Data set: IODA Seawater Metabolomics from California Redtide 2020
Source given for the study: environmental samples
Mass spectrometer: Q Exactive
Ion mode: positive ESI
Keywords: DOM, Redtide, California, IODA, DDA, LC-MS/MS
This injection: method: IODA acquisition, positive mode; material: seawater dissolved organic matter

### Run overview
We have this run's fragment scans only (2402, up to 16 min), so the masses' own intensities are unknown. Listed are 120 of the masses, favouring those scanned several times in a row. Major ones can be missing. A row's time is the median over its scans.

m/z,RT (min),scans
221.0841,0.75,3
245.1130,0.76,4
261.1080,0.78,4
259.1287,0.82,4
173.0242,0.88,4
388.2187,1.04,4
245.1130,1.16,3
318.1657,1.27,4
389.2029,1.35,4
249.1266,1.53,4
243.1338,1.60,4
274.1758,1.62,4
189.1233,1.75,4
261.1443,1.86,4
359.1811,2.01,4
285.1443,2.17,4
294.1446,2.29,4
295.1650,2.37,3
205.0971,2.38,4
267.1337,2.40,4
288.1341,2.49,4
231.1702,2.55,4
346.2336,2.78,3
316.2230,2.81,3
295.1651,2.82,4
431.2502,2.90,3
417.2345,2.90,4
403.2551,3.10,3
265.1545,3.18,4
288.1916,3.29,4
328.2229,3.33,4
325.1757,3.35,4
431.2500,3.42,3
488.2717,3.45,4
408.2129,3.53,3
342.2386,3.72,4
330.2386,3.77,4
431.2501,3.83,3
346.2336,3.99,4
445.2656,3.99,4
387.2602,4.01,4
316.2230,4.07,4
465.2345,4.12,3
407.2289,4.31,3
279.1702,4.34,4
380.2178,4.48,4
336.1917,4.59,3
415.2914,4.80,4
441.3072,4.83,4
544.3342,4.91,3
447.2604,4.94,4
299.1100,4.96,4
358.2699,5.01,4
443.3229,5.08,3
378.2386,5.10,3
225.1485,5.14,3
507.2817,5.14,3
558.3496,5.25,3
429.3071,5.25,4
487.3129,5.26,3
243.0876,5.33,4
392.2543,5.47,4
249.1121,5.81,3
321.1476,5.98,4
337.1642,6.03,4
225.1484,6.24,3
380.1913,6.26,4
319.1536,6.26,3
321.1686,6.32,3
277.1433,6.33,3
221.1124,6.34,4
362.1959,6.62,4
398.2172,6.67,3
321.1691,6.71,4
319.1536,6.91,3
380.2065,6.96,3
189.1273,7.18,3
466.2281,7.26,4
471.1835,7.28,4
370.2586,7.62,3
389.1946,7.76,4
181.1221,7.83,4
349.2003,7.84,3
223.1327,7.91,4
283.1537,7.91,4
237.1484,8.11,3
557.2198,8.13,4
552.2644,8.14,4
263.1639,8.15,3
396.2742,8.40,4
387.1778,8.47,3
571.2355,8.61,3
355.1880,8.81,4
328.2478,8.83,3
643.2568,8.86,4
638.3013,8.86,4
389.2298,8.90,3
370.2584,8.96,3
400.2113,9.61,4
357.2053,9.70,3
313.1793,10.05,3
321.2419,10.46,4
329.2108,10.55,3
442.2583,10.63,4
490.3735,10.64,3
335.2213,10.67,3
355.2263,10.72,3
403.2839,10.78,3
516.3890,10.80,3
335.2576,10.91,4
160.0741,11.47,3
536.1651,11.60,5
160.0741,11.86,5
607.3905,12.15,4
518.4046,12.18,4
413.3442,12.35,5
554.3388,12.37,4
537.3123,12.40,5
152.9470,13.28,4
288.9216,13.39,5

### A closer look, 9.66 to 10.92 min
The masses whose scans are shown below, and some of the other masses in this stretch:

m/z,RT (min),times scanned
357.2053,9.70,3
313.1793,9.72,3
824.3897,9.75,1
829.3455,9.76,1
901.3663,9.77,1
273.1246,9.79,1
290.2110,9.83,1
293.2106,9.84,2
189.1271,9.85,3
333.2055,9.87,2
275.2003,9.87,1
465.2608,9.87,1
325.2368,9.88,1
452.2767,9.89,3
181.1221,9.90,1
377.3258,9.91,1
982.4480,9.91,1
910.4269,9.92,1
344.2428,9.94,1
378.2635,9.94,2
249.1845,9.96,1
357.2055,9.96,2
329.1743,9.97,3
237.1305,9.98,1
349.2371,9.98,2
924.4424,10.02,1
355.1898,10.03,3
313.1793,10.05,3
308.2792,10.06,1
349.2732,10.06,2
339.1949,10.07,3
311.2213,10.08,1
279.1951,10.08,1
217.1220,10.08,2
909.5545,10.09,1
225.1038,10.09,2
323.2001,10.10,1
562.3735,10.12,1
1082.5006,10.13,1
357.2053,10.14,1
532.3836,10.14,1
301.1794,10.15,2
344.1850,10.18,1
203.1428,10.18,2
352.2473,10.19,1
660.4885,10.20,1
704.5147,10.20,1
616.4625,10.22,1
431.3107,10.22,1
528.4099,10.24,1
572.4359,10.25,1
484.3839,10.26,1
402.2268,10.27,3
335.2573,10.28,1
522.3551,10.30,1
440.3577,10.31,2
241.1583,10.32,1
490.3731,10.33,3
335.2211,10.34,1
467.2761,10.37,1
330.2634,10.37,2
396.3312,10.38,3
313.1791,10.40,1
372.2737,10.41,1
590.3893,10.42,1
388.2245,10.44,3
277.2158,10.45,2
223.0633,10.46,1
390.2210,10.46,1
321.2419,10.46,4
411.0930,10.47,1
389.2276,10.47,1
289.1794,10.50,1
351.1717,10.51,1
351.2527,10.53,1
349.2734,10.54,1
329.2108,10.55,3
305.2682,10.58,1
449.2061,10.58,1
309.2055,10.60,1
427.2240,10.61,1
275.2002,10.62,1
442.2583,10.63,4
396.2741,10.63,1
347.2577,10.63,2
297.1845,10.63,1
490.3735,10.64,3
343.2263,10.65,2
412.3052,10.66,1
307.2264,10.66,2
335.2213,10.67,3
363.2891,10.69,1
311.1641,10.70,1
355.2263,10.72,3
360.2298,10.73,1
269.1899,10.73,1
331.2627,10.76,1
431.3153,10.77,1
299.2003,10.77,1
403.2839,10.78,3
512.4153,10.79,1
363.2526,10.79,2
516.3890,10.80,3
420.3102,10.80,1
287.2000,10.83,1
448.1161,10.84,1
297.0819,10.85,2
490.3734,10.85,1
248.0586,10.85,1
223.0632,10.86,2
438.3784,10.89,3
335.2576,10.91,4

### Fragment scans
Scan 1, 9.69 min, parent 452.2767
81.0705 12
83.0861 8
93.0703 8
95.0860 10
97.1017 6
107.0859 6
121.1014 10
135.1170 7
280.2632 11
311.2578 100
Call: LPE 16:1, C21H42NO7P, [M+H]+; lysophosphatidylethanolamine by its class-specific fragments.
Peaks: 311.2578 = C19H35O3+; 280.2632 = C18H34NO+; 135.1170 = C10H15+; 107.0859 = C8H11+; 97.1017 = C7H13+; 95.0860 = C7H11+; 93.0703 = C7H9+; 83.0861 = C6H11+; 81.0705 = C6H9+

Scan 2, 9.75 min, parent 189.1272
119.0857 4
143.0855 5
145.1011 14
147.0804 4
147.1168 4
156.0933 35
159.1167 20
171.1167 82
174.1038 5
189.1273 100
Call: The ion is C13H17O+. Estimated probability 1.00.
Peaks: 189.1273 = C13H17O+ precursor; 171.1167 = C13H15+; 159.1167 = C12H15+; 156.0933 = C12H12+•; 147.1168 = C11H15+; 147.0804 = C10H11O+; 143.0855 = C11H11+; 119.0857 = C9H11+

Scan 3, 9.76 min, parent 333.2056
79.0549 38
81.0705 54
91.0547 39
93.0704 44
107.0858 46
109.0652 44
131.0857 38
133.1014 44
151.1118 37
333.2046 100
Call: The ion is C20H29O4+. Estimated probability 1.00.
Peaks: 333.2046 = C20H29O4+ precursor; 151.1118 = C10H15O+; 109.0652 = C7H9O+; 107.0858 = C8H11+; 93.0704 = C7H9+; 91.0547 = C7H7+; 81.0705 = C6H9+; 79.0549 = C6H7+

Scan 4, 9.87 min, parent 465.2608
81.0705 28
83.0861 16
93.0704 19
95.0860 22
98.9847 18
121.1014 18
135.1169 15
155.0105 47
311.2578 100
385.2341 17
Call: Best ion formula, uncertain: C22H42O8P+. Estimated probability 0.81.
Peaks: 385.2341 = C17H38O7P+; 311.2578 = C19H35O3+; 155.0105 = C3H8O5P+; 135.1169 = C10H15+; 98.9847 = H4O4P+; 95.0860 = C7H11+; 93.0704 = C7H9+; 83.0861 = C6H11+; 81.0705 = C6H9+

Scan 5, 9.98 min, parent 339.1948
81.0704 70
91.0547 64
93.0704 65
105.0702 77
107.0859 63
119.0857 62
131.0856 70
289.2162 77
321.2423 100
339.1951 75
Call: The ion is C22H27O3+. Estimated probability 1.00.
Peaks: 339.1951 = C22H27O3+ precursor; 119.0857 = C9H11+; 107.0859 = C8H11+; 105.0702 = C8H9+; 93.0704 = C7H9+; 91.0547 = C7H7+; 81.0704 = C6H9+

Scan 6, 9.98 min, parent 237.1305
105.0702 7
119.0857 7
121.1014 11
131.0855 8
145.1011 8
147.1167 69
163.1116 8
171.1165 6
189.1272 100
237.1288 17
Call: Ion C14H21OS+, likely [M+H]+ of C14H20OS; structure open. Estimated probability 0.84.
Peaks: 237.1288 = C14H21OS+ precursor; 189.1272 = C13H17O+; 171.1165 = C13H15+; 163.1116 = C11H15O+; 147.1167 = C11H15+; 119.0857 = C9H11+; 105.0702 = C8H9+

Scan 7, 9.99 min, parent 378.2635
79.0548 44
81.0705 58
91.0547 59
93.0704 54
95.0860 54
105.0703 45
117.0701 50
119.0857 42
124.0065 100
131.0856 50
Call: Ion C22H36NO4+, likely [M+NH4]+ of C22H32O4; structure open. Estimated probability 0.96.
Candidates for C22H32O4 [M+NH4]+, with the chance of each: Iloprost, CC#CCC(C)C(O)C=CC1C(O)CC2CC(=CCCCC(=O)O)CC21: 0.48; none of these: 0.52
Peaks: 119.0857 = C9H11+; 117.0701 = C9H9+; 105.0703 = C8H9+; 95.0860 = C7H11+; 93.0704 = C7H9+; 91.0547 = C7H7+; 81.0705 = C6H9+; 79.0548 = C6H7+

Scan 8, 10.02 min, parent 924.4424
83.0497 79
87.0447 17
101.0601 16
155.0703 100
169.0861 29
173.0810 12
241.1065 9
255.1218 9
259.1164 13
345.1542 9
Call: Best ion formula, uncertain: C42H70NO21+. Estimated probability 0.68.
Peaks: 345.1542 = C16H25O8+; 241.1065 = C12H17O5+; 173.0810 = C8H13O4+; 169.0861 = C9H13O3+; 155.0703 = C8H11O3+; 101.0601 = C5H9O2+; 87.0447 = C4H7O2+; 83.0497 = C5H7O+

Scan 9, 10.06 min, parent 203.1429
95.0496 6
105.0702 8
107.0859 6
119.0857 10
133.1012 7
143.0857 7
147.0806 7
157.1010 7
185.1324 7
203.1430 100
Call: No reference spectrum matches. No formula scored well. Mass differences fit H2O to 185.1324, C2H6O to 157.1010, C4H8 to 147.0806. Fragments with one fitting formula: 157.1010 C12H13+, 143.0857 C11H11+, 119.0857 C9H11+, 107.0859 C8H11+, 105.0702 C8H9+, 95.0496 C6H7O+.

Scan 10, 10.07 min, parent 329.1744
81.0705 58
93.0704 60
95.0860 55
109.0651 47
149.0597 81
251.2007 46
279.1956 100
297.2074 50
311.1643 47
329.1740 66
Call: The ion is C20H25O4+. Estimated probability 1.00.
Peaks: 329.1740 = C20H25O4+ precursor; 311.1643 = C20H23O3+; 149.0597 = C9H9O2+; 109.0651 = C7H9O+; 95.0860 = C7H11+; 93.0704 = C7H9+; 81.0705 = C6H9+

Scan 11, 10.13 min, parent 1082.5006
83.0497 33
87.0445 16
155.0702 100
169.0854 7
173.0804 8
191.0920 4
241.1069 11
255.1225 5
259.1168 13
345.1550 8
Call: Best ion formula, uncertain: C49H80NO25+. Estimated probability 0.53.
Peaks: 345.1550 = C16H25O8+; 255.1225 = C13H19O5+; 241.1069 = C12H17O5+; 191.0920 = C8H15O5+; 173.0804 = C8H13O4+; 169.0854 = C9H13O3+; 155.0702 = C8H11O3+; 87.0445 = C4H7O2+; 83.0497 = C5H7O+

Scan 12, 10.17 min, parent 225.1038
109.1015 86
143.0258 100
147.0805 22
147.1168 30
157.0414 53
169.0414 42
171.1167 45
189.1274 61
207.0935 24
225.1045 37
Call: Ion C13H18ClO+, likely [M+H]+ of C13H17ClO; structure open. Estimated probability 0.79.
Peaks: 225.1045 = C13H18ClO+ precursor; 207.0935 = C13H16Cl+; 189.1274 = C13H17O+; 171.1167 = C13H15+; 169.0414 = C9H10ClO+; 157.0414 = C8H10ClO+; 147.1168 = C11H15+; 147.0805 = C10H11O+; 143.0258 = C7H8ClO+; 109.1015 = C8H13+

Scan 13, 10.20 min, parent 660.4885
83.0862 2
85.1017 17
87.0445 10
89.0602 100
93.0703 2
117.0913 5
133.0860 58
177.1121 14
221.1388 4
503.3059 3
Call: Tentatively CCCCCCCCCCOCCOCCOCCOCCOCCOCCOCCOCCOCCOCCOCCO or a related isomer (C32H66O12, [M+NH4]+). Estimated probability 0.59. Likely class: Organooxygen compounds.
Peaks: 177.1121 = C8H17O4+; 117.0913 = C6H13O2+; 89.0602 = C4H9O2+; 87.0445 = C4H7O2+; 85.1017 = C6H13+

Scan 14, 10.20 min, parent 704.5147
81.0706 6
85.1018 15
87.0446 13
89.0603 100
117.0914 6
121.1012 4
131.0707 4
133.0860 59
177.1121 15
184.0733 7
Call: Ion C34H74NO13+, likely [M+NH4]+ of C34H70O13; structure open. Estimated probability 0.83.
Candidates for C34H70O13 [M+NH4]+, with the chance of each: CCCCCCCCCCOCCOCCOCCOCCOCCOCCOCCOCCOCCOCCOCCOCCO: 0.41; CCCCCCCCCCC(O)COCCOCCOCCOCCOCCOCCOCCOCCOCCOCCOCCO: 0.04; none of these: 0.55
Peaks: 177.1121 = C8H17O4+; 131.0707 = C6H11O3+; 117.0914 = C6H13O2+; 89.0603 = C4H9O2+; 87.0446 = C4H7O2+; 85.1018 = C6H13+; 81.0706 = C6H9+

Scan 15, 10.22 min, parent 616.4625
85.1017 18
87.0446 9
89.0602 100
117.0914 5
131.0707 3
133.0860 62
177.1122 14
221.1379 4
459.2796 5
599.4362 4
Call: Tentatively CCCCCCCCCCOCCOCCOCCOCCOCCOCCOCCOCCOCCOCCO or a related isomer (C30H62O11, [M+NH4]+). Estimated probability 0.51.
Candidates for C30H62O11 [M+NH4]+, with the chance of each: CCCCCCCCCCOCCOCCOCCOCCOCCOCCOCCOCCOCCOCCO: 0.35; none of these: 0.65
Peaks: 599.4362 = C30H63O11+; 459.2796 = C20H43O11+; 221.1379 = C10H21O5+; 177.1122 = C8H17O4+; 117.0914 = C6H13O2+; 89.0602 = C4H9O2+; 87.0446 = C4H7O2+; 85.1017 = C6H13+

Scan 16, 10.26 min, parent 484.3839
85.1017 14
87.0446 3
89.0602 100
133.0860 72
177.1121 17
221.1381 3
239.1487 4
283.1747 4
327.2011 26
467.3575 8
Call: Tentatively CCCCCCCCCCOCCOCCOCCOCCOCCOCCOCCO or a related isomer (C24H50O8, [M+NH4]+). Estimated probability 0.65.
Peaks: 467.3575 = C24H51O8+; 327.2011 = C14H31O8+; 283.1747 = C12H27O7+; 177.1121 = C8H17O4+; 89.0602 = C4H9O2+; 85.1017 = C6H13+

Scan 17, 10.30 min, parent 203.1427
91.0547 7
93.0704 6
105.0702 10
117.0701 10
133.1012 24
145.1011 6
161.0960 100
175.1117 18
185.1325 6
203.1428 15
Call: The ion is C14H19O+. This scan alone may not settle the call. Estimated probability 0.98.
Peaks: 203.1428 = C14H19O+ precursor; 185.1325 = C14H17+; 175.1117 = C12H15O+; 161.0960 = C11H13O+; 117.0701 = C9H9+; 105.0702 = C8H9+; 93.0704 = C7H9+; 91.0547 = C7H7+

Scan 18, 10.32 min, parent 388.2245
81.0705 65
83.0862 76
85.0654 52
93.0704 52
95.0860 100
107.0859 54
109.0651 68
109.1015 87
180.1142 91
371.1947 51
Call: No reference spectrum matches. No formula scored well. Fragments with one fitting formula: 109.1015 C8H13+, 109.0651 C7H9O+, 107.0859 C8H11+, 95.0860 C7H11+, 93.0704 C7H9+, 85.0654 C5H9O+, 83.0862 C6H11+, 81.0705 C6H9+.

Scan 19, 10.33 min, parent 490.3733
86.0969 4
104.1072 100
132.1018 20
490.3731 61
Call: [M+H]+ of C26H51NO7; probably LDGCC 16:0, CCCCCCCCCCCCCCCC(=O)OCC(O)COC(OCC[N+](C)(C)C)C(=O)[O-] or a near isomer. Estimated probability 0.84.
Peaks: 490.3731 = C26H52NO7+ precursor; 132.1018 = C6H14NO2+; 104.1072 = C5H14NO+

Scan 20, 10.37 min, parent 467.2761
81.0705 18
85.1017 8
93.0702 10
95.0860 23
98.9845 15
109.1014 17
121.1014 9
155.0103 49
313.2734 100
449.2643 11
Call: Best ion formula, uncertain: C22H44O8P+. Estimated probability 0.81. Likely class: Glycerophospholipids.
Peaks: 313.2734 = C19H37O3+; 155.0103 = C3H8O5P+; 109.1014 = C8H13+; 98.9845 = H4O4P+; 95.0860 = C7H11+; 93.0702 = C7H9+; 85.1017 = C6H13+; 81.0705 = C6H9+

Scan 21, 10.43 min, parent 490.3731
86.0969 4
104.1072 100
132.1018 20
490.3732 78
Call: [M+H]+ of C26H51NO7; probably LDGCC 16:0, CCCCCCCCCCCCCCCC(=O)OCC(O)COC(OCC[N+](C)(C)C)C(=O)[O-] or a near isomer. Estimated probability 0.84.
Peaks: 490.3732 = C26H52NO7+ precursor; 132.1018 = C6H14NO2+; 104.1072 = C5H14NO+

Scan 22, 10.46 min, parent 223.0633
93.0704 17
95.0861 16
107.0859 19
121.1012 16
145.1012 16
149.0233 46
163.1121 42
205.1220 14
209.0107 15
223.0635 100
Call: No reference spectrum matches. No formula scored well. Fragments with one fitting formula: 107.0859 C8H11+, 95.0861 C7H11+, 93.0704 C7H9+.

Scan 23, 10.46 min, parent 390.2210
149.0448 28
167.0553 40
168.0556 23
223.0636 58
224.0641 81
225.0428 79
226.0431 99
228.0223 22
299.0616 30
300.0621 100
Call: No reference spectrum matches. No formula scored well. Fragments with one fitting formula: 168.0556 C10H6N3+, 149.0448 C5H9O5+.

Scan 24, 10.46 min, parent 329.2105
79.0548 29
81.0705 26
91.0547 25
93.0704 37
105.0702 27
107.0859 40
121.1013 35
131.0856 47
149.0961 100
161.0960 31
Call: The ion is C21H29O3+. Estimated probability 1.00.
Peaks: 161.0960 = C11H13O+; 149.0961 = C10H13O+; 107.0859 = C8H11+; 105.0702 = C8H9+; 93.0704 = C7H9+; 91.0547 = C7H7+; 81.0705 = C6H9+; 79.0548 = C6H7+

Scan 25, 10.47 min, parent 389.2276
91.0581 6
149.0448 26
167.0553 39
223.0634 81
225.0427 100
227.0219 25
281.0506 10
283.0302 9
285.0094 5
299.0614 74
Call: Reads as siloxane background ion. Estimated probability 0.95.

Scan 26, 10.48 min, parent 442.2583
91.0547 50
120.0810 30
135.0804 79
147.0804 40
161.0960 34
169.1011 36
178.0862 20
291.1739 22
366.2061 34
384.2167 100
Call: Best ion formula, uncertain: C26H36NO5+. Estimated probability 0.82.
Peaks: 384.2167 = C23H30NO4+; 366.2061 = C23H28NO3+; 291.1739 = C21H23O+; 178.0862 = C10H12NO2+; 169.1011 = C13H13+; 161.0960 = C11H13O+; 147.0804 = C10H11O+; 135.0804 = C9H11O+; 120.0810 = C8H10N+; 91.0547 = C7H7+

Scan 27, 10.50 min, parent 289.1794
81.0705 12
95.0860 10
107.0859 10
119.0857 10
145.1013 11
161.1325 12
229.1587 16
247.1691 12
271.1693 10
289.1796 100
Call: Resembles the [M+H]+ spectrum of 7alpha-Hydroxydehydrocostus lactone (C=C1CCC2(O)C(=C)C(=O)OC2C2C(=C)CCC12, m/z 247.1329); the precursor differs by +C3H6. Ion C18H25O3+, neutral C18H24O3. The scaffold is a hypothesis.
Peaks: 289.1796 = C18H25O3+ precursor; 271.1693 = C18H23O2+; 229.1587 = C16H21O+; 161.1325 = C12H17+; 119.0857 = C9H11+; 107.0859 = C8H11+; 95.0860 = C7H11+; 81.0705 = C6H9+

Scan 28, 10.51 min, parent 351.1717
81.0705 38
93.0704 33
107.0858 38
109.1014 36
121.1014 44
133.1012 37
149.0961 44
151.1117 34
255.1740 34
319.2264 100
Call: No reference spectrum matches. No formula scored well. Fragments with one fitting formula: 151.1117 C10H15O+, 149.0961 C10H13O+, 109.1014 C8H13+, 107.0858 C8H11+, 93.0704 C7H9+, 81.0705 C6H9+.

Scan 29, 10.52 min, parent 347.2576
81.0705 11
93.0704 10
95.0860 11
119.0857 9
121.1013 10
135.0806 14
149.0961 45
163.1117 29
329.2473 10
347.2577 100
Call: The ion is C22H35O3+. Estimated probability 1.00.
Peaks: 347.2577 = C22H35O3+ precursor; 329.2473 = C22H33O2+; 163.1117 = C11H15O+; 149.0961 = C10H13O+; 135.0806 = C9H11O+; 119.0857 = C9H11+; 95.0860 = C7H11+; 93.0704 = C7H9+; 81.0705 = C6H9+

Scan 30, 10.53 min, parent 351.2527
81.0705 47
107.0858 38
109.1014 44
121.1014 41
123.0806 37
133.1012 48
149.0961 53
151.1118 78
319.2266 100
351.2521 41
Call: Ion C21H35O4+, likely [M+H]+ of C21H34O4; structure open. Estimated probability 0.77.
Peaks: 351.2521 = C21H35O4+ precursor; 319.2266 = C20H31O3+; 151.1118 = C10H15O+; 149.0961 = C10H13O+; 123.0806 = C8H11O+; 109.1014 = C8H13+; 107.0858 = C8H11+; 81.0705 = C6H9+

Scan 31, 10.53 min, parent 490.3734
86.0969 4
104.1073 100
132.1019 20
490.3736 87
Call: [M+H]+ of C26H51NO7; probably LDGCC 16:0, CCCCCCCCCCCCCCCC(=O)OCC(O)COC(OCC[N+](C)(C)C)C(=O)[O-] or a near isomer. Estimated probability 0.84.
Peaks: 490.3736 = C26H52NO7+ precursor; 132.1019 = C6H14NO2+; 104.1073 = C5H14NO+

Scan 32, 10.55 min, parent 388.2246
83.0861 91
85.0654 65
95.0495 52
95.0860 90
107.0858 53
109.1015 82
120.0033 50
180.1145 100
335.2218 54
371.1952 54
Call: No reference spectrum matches. Tentative formulas, best first: C18H34N3O4S+ 0.43. Fragments with one fitting formula: 109.1015 C8H13+, 107.0858 C8H11+, 95.0860 C7H11+, 95.0495 C6H7O+, 85.0654 C5H9O+, 83.0861 C6H11+.

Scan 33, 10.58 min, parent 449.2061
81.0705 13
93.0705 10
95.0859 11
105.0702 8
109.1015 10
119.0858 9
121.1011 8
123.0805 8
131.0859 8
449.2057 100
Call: Best ion formula, uncertain: C22H35NaO6P+. Another ion of the same compound would help confirm this. Estimated probability 0.65.
Peaks: 449.2057 = C22H35NaO6P+ precursor; 123.0805 = C8H11O+; 119.0858 = C9H11+; 109.1015 = C8H13+; 105.0702 = C8H9+; 95.0859 = C7H11+; 93.0705 = C7H9+; 81.0705 = C6H9+

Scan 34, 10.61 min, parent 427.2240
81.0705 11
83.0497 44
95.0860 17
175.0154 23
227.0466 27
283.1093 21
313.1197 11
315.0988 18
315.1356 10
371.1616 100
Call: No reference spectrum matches. Tentative formulas, best first: C22H36O6P+ 0.68; C27H32NaO3+ 0.12. If right, neutral C22H35O6P, [M+H]+. Assuming C22H36O6P+: assigned ions: 371.1616 C18H28O6P+, 315.1356 C15H24O5P+, 315.0988 C14H20O6P+, 313.1197 C15H22O5P+, 283.1093 C14H20O4P+, 227.0466 C10H12O4P+, 175.0154 C6H8O4P+, 95.0860 C7H11+, 83.0497 C5H7O+, 81.0705 C6H9+. Mass differences fit C4H8 to 371.1616.

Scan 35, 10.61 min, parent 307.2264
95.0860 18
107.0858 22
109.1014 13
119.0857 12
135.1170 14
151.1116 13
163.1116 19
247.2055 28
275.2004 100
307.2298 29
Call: Ion C19H31O3+, likely [M+H]+ of C19H30O3; structure open. Estimated probability 0.90.
Peaks: 307.2298 = C19H31O3+ precursor; 275.2004 = C18H27O2+; 247.2055 = C17H27O+; 163.1116 = C11H15O+; 151.1116 = C10H15O+; 135.1170 = C10H15+; 119.0857 = C9H11+; 109.1014 = C8H13+; 107.0858 = C8H11+; 95.0860 = C7H11+

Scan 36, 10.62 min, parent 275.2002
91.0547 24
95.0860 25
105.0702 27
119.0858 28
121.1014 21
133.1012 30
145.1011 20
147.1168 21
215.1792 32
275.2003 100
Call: The ion is C18H27O2+. Estimated probability 1.00. Likely class: Fatty Acyls.
Peaks: 275.2003 = C18H27O2+ precursor; 215.1792 = C16H23+; 147.1168 = C11H15+; 119.0858 = C9H11+; 105.0702 = C8H9+; 95.0860 = C7H11+; 91.0547 = C7H7+

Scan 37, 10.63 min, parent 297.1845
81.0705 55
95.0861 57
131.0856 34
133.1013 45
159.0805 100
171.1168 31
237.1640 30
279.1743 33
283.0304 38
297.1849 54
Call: The ion is C20H25O2+. Estimated probability 1.00.
Peaks: 297.1849 = C20H25O2+ precursor; 279.1743 = C20H23O+; 237.1640 = C18H21+; 171.1168 = C13H15+; 159.0805 = C11H11O+; 95.0861 = C7H11+; 81.0705 = C6H9+

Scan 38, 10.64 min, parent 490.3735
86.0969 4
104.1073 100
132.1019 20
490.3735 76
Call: [M+H]+ of C26H51NO7; probably LDGCC 16:0, CCCCCCCCCCCCCCCC(=O)OCC(O)COC(OCC[N+](C)(C)C)C(=O)[O-] or a near isomer. Estimated probability 0.84.
Peaks: 490.3735 = C26H52NO7+ precursor; 132.1019 = C6H14NO2+; 104.1073 = C5H14NO+

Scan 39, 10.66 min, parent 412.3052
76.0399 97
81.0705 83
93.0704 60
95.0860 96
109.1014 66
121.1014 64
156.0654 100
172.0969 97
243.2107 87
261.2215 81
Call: Ion C23H42NO5+, likely [M+H]+ of C23H41NO5; structure open. Estimated probability 0.79.
Peaks: 261.2215 = C18H29O+; 172.0969 = C8H14NO3+; 156.0654 = C7H10NO3+; 109.1014 = C8H13+; 95.0860 = C7H11+; 93.0704 = C7H9+; 81.0705 = C6H9+; 76.0399 = C2H6NO2+

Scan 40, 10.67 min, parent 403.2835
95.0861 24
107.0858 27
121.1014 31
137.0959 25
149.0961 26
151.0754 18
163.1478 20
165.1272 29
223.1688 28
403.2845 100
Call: The ion is C25H39O4+. Estimated probability 1.00.
Peaks: 403.2845 = C25H39O4+ precursor; 223.1688 = C14H23O2+; 165.1272 = C11H17O+; 163.1478 = C12H19+; 151.0754 = C9H11O2+; 149.0961 = C10H13O+; 137.0959 = C9H13O+; 107.0858 = C8H11+; 95.0861 = C7H11+

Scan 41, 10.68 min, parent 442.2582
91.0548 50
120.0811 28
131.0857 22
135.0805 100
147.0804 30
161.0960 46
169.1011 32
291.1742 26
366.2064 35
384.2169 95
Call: Best ion formula, uncertain: C26H36NO5+. Estimated probability 0.82.
Peaks: 384.2169 = C23H30NO4+; 366.2064 = C23H28NO3+; 291.1742 = C21H23O+; 169.1011 = C13H13+; 161.0960 = C11H13O+; 147.0804 = C10H11O+; 135.0805 = C9H11O+; 120.0811 = C8H10N+; 91.0548 = C7H7+

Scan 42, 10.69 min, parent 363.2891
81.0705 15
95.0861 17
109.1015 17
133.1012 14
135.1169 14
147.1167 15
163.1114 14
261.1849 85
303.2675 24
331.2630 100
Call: The ion is C23H39O3+. Estimated probability 0.96.
Peaks: 331.2630 = C22H35O2+; 303.2675 = C21H35O+; 261.1849 = C17H25O2+; 163.1114 = C11H15O+; 147.1167 = C11H15+; 135.1169 = C10H15+; 109.1015 = C8H13+; 95.0861 = C7H11+; 81.0705 = C6H9+

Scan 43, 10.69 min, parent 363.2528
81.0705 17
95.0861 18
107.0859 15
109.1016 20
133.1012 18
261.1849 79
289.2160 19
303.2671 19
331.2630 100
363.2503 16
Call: The ion is C22H35O4+. Estimated probability 1.00.
Peaks: 363.2503 = C22H35O4+ precursor; 289.2160 = C19H29O2+; 261.1849 = C17H25O2+; 109.1016 = C8H13+; 107.0859 = C8H11+; 95.0861 = C7H11+; 81.0705 = C6H9+

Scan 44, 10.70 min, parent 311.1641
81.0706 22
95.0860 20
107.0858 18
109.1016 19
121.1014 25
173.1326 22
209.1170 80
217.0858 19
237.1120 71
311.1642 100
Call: Best ion formula, uncertain: C20H23O3+. Estimated probability 0.84.
Peaks: 311.1642 = C20H23O3+ precursor; 217.0858 = C13H13O3+; 209.1170 = C12H17O3+; 173.1326 = C13H17+; 109.1016 = C8H13+; 107.0858 = C8H11+; 95.0860 = C7H11+; 81.0706 = C6H9+

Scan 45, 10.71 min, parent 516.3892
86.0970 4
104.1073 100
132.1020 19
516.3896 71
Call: Best ion formula, uncertain: C28H54NO7+. Estimated probability 0.85.
Peaks: 516.3896 = C28H54NO7+ precursor; 132.1020 = C6H14NO2+; 104.1073 = C5H14NO+

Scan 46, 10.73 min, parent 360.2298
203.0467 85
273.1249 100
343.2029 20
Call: Best ion formula, uncertain: C18H35NO4P+. Estimated probability 0.68. Likely class: Organic phosphoric acids and derivatives.
Candidates for C18H31O4P [M+NH4]+, with the chance of each: CCC(C)(C)c1ccc(OP(=O)(OC)OC)c(C(C)(C)CC)c1 (in silico): 0.18; none of these: 0.82
Peaks: 343.2029 = C18H32O4P+; 273.1249 = C13H22O4P+; 203.0467 = C8H12O4P+

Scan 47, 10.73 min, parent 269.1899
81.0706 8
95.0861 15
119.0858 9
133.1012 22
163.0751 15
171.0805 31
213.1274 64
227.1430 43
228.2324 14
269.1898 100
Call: The ion is C19H25O+. Estimated probability 0.99.
Candidates for C19H24O [M+H]+, with the chance of each: CC1CCCC2(C)C1=CC(=O)c1cc(C(C)C)ccc12: 0.10; none of these: 0.90
Peaks: 269.1898 = C19H25O+ precursor; 227.1430 = C16H19O+; 213.1274 = C15H17O+; 171.0805 = C12H11O+; 119.0858 = C9H11+; 95.0861 = C7H11+; 81.0706 = C6H9+

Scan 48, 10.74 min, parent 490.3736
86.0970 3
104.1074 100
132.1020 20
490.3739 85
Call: [M+H]+ of C26H51NO7; probably LDGCC 16:0, CCCCCCCCCCCCCCCC(=O)OCC(O)COC(OCC[N+](C)(C)C)C(=O)[O-] or a near isomer. Estimated probability 0.84.
Peaks: 490.3739 = C26H52NO7+ precursor; 132.1020 = C6H14NO2+; 104.1074 = C5H14NO+

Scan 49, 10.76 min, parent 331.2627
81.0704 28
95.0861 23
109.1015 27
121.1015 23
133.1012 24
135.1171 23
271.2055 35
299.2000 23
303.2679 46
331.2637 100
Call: The ion is C22H35O2+. Estimated probability 1.00.
Peaks: 331.2637 = C22H35O2+ precursor; 303.2679 = C21H35O+; 271.2055 = C19H27O+; 135.1171 = C10H15+; 109.1015 = C8H13+; 95.0861 = C7H11+; 81.0704 = C6H9+

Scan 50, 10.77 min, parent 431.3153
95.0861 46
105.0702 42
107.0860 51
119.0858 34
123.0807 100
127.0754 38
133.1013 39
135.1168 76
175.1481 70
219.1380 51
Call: The ion is C27H43O4+. Estimated probability 1.00.
Peaks: 219.1380 = C14H19O2+; 175.1481 = C13H19+; 135.1168 = C10H15+; 127.0754 = C7H11O2+; 123.0807 = C8H11O+; 119.0858 = C9H11+; 107.0860 = C8H11+; 105.0702 = C8H9+; 95.0861 = C7H11+

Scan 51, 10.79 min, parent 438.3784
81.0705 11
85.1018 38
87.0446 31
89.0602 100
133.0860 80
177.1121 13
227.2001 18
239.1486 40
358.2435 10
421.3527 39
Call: Ion C23H52NO6+, likely [M+NH4]+ of C23H48O6; structure open. Estimated probability 0.81. Likely class: Organooxygen compounds.
Candidates for C23H48O6 [M+NH4]+, with the chance of each: 2-[2-[2-[2-(2-tridecoxyethoxy)ethoxy]ethoxy]ethoxy]ethanol, CCCCCCCCCCCCCOCCOCCOCCOCCOCCO: 0.38; CCCCCCCCC(CCCC)OCCOCCOCCOCCOCCO: 0.05; none of these: 0.57
Peaks: 421.3527 = C23H49O6+; 239.1486 = C10H23O6+; 227.2001 = C14H27O2+; 87.0446 = C4H7O2+; 85.1018 = C6H13+; 81.0705 = C6H9+

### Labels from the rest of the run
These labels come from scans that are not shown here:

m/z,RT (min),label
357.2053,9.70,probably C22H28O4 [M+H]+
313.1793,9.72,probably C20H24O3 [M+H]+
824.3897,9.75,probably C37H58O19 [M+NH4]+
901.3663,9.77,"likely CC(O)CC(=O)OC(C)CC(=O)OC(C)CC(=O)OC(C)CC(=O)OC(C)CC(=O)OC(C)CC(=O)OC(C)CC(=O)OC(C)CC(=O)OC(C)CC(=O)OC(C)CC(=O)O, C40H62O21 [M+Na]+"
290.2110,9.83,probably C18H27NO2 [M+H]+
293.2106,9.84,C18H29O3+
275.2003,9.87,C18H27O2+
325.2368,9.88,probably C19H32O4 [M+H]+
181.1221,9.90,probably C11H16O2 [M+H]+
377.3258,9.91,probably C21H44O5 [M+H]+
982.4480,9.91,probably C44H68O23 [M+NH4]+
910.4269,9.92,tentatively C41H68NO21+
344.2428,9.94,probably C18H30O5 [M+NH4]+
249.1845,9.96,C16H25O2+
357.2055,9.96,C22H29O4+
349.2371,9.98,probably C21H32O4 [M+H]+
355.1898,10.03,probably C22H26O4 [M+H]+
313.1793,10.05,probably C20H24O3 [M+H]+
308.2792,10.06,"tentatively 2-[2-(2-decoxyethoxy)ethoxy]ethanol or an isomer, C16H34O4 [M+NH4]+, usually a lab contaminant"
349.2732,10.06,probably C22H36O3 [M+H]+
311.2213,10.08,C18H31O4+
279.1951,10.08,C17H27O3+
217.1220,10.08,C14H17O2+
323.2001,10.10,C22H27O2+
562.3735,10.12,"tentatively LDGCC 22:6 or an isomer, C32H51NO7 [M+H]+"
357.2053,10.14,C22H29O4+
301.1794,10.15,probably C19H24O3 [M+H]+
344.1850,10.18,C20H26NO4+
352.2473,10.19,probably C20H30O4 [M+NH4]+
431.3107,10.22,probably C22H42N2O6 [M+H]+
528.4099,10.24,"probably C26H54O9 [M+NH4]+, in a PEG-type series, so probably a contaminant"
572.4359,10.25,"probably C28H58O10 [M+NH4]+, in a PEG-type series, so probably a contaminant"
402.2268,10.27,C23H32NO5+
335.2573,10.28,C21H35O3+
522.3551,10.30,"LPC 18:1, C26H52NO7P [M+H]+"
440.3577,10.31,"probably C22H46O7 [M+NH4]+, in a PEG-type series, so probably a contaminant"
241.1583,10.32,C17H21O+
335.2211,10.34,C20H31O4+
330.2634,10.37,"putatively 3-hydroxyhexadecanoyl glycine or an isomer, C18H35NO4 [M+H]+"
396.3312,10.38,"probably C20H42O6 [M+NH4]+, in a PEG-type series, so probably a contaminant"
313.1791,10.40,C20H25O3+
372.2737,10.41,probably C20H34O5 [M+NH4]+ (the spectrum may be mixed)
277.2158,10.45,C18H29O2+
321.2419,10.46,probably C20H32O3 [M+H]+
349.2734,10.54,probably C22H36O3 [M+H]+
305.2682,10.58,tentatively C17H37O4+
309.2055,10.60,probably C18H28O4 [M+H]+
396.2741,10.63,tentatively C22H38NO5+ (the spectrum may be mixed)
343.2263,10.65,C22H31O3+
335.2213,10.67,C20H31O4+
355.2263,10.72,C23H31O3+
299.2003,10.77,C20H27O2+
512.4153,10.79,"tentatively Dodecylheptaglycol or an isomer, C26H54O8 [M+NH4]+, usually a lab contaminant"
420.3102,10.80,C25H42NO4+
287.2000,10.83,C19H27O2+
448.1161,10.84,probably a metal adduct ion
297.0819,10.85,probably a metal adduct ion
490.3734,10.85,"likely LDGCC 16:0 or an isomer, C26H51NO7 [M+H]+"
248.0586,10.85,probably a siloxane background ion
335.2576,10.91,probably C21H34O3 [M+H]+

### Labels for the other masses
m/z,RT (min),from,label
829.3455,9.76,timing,probably [M+Na]+ of the molecule that gives 824.3897 (C37H58O19)
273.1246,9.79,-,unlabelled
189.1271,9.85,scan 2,C13H17O+
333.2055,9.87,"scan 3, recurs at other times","C20H29O4+ (perhaps background, or a peak's tail)"
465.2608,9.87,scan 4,tentatively C22H42O8P+
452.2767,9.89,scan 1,"LPE 16:1, C21H42NO7P [M+H]+"
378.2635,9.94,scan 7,probably C22H32O4 [M+NH4]+
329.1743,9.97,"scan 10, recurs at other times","C20H25O4+ (perhaps background, or a peak's tail)"
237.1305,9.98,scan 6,probably C14H20OS [M+H]+
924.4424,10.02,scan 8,tentatively C42H70NO21+
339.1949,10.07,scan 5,C22H27O3+
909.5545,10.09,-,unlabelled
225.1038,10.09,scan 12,probably C13H17ClO [M+H]+
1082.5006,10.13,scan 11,tentatively C49H80NO25+
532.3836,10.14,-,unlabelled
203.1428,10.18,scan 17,probably C14H19O+
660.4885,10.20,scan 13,"tentatively CCCCCCCCCCOCCOCCOCCOCCOCCOCCOCCOCCOCCOCCOCCO or an isomer, C32H66O12 [M+NH4]+, usually a lab contaminant"
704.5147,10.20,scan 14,"probably C34H70O13 [M+NH4]+, in a PEG-type series, so probably a contaminant"
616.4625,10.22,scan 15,"tentatively CCCCCCCCCCOCCOCCOCCOCCOCCOCCOCCOCCOCCOCCO or an isomer, C30H62O11 [M+NH4]+, usually a lab contaminant"
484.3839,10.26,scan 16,"tentatively CCCCCCCCCCOCCOCCOCCOCCOCCOCCOCCO or an isomer, C24H50O8 [M+NH4]+, usually a lab contaminant"
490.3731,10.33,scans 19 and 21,"likely LDGCC 16:0 or an isomer, C26H51NO7 [M+H]+"
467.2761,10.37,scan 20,tentatively C22H44O8P+
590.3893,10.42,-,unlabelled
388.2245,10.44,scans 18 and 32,unlabelled
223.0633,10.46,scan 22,unlabelled
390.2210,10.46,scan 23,unlabelled
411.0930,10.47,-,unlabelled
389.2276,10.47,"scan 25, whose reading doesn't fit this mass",unlabelled
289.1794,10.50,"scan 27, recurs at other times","probably C18H24O3 [M+H]+ (perhaps background, or a peak's tail)"
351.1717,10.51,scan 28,unlabelled
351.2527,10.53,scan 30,probably C21H34O4 [M+H]+
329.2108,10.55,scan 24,C21H29O3+
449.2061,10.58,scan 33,tentatively C22H35NaO6P+
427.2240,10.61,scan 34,unlabelled
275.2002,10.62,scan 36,C18H27O2+
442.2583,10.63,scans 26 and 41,tentatively C26H36NO5+
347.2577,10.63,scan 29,C22H35O3+
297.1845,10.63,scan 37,C20H25O2+
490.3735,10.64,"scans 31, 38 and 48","likely LDGCC 16:0 or an isomer, C26H51NO7 [M+H]+"
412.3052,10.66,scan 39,probably C23H41NO5 [M+H]+
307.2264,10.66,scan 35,probably C19H30O3 [M+H]+
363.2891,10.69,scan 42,C23H39O3+
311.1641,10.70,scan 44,tentatively C20H23O3+
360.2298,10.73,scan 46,tentatively C18H35NO4P+
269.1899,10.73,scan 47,C19H25O+
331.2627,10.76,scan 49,C22H35O2+
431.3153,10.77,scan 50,C27H43O4+
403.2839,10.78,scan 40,C25H39O4+
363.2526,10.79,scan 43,C22H35O4+
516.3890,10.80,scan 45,tentatively C28H54NO7+
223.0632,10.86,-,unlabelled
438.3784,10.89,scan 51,probably C23H48O6 [M+NH4]+

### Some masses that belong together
- At 9.75 min, 2 masses probably come from one molecule, C37H58O19: 824.3897 [M+NH4]+ and 829.3455 [M+Na]+.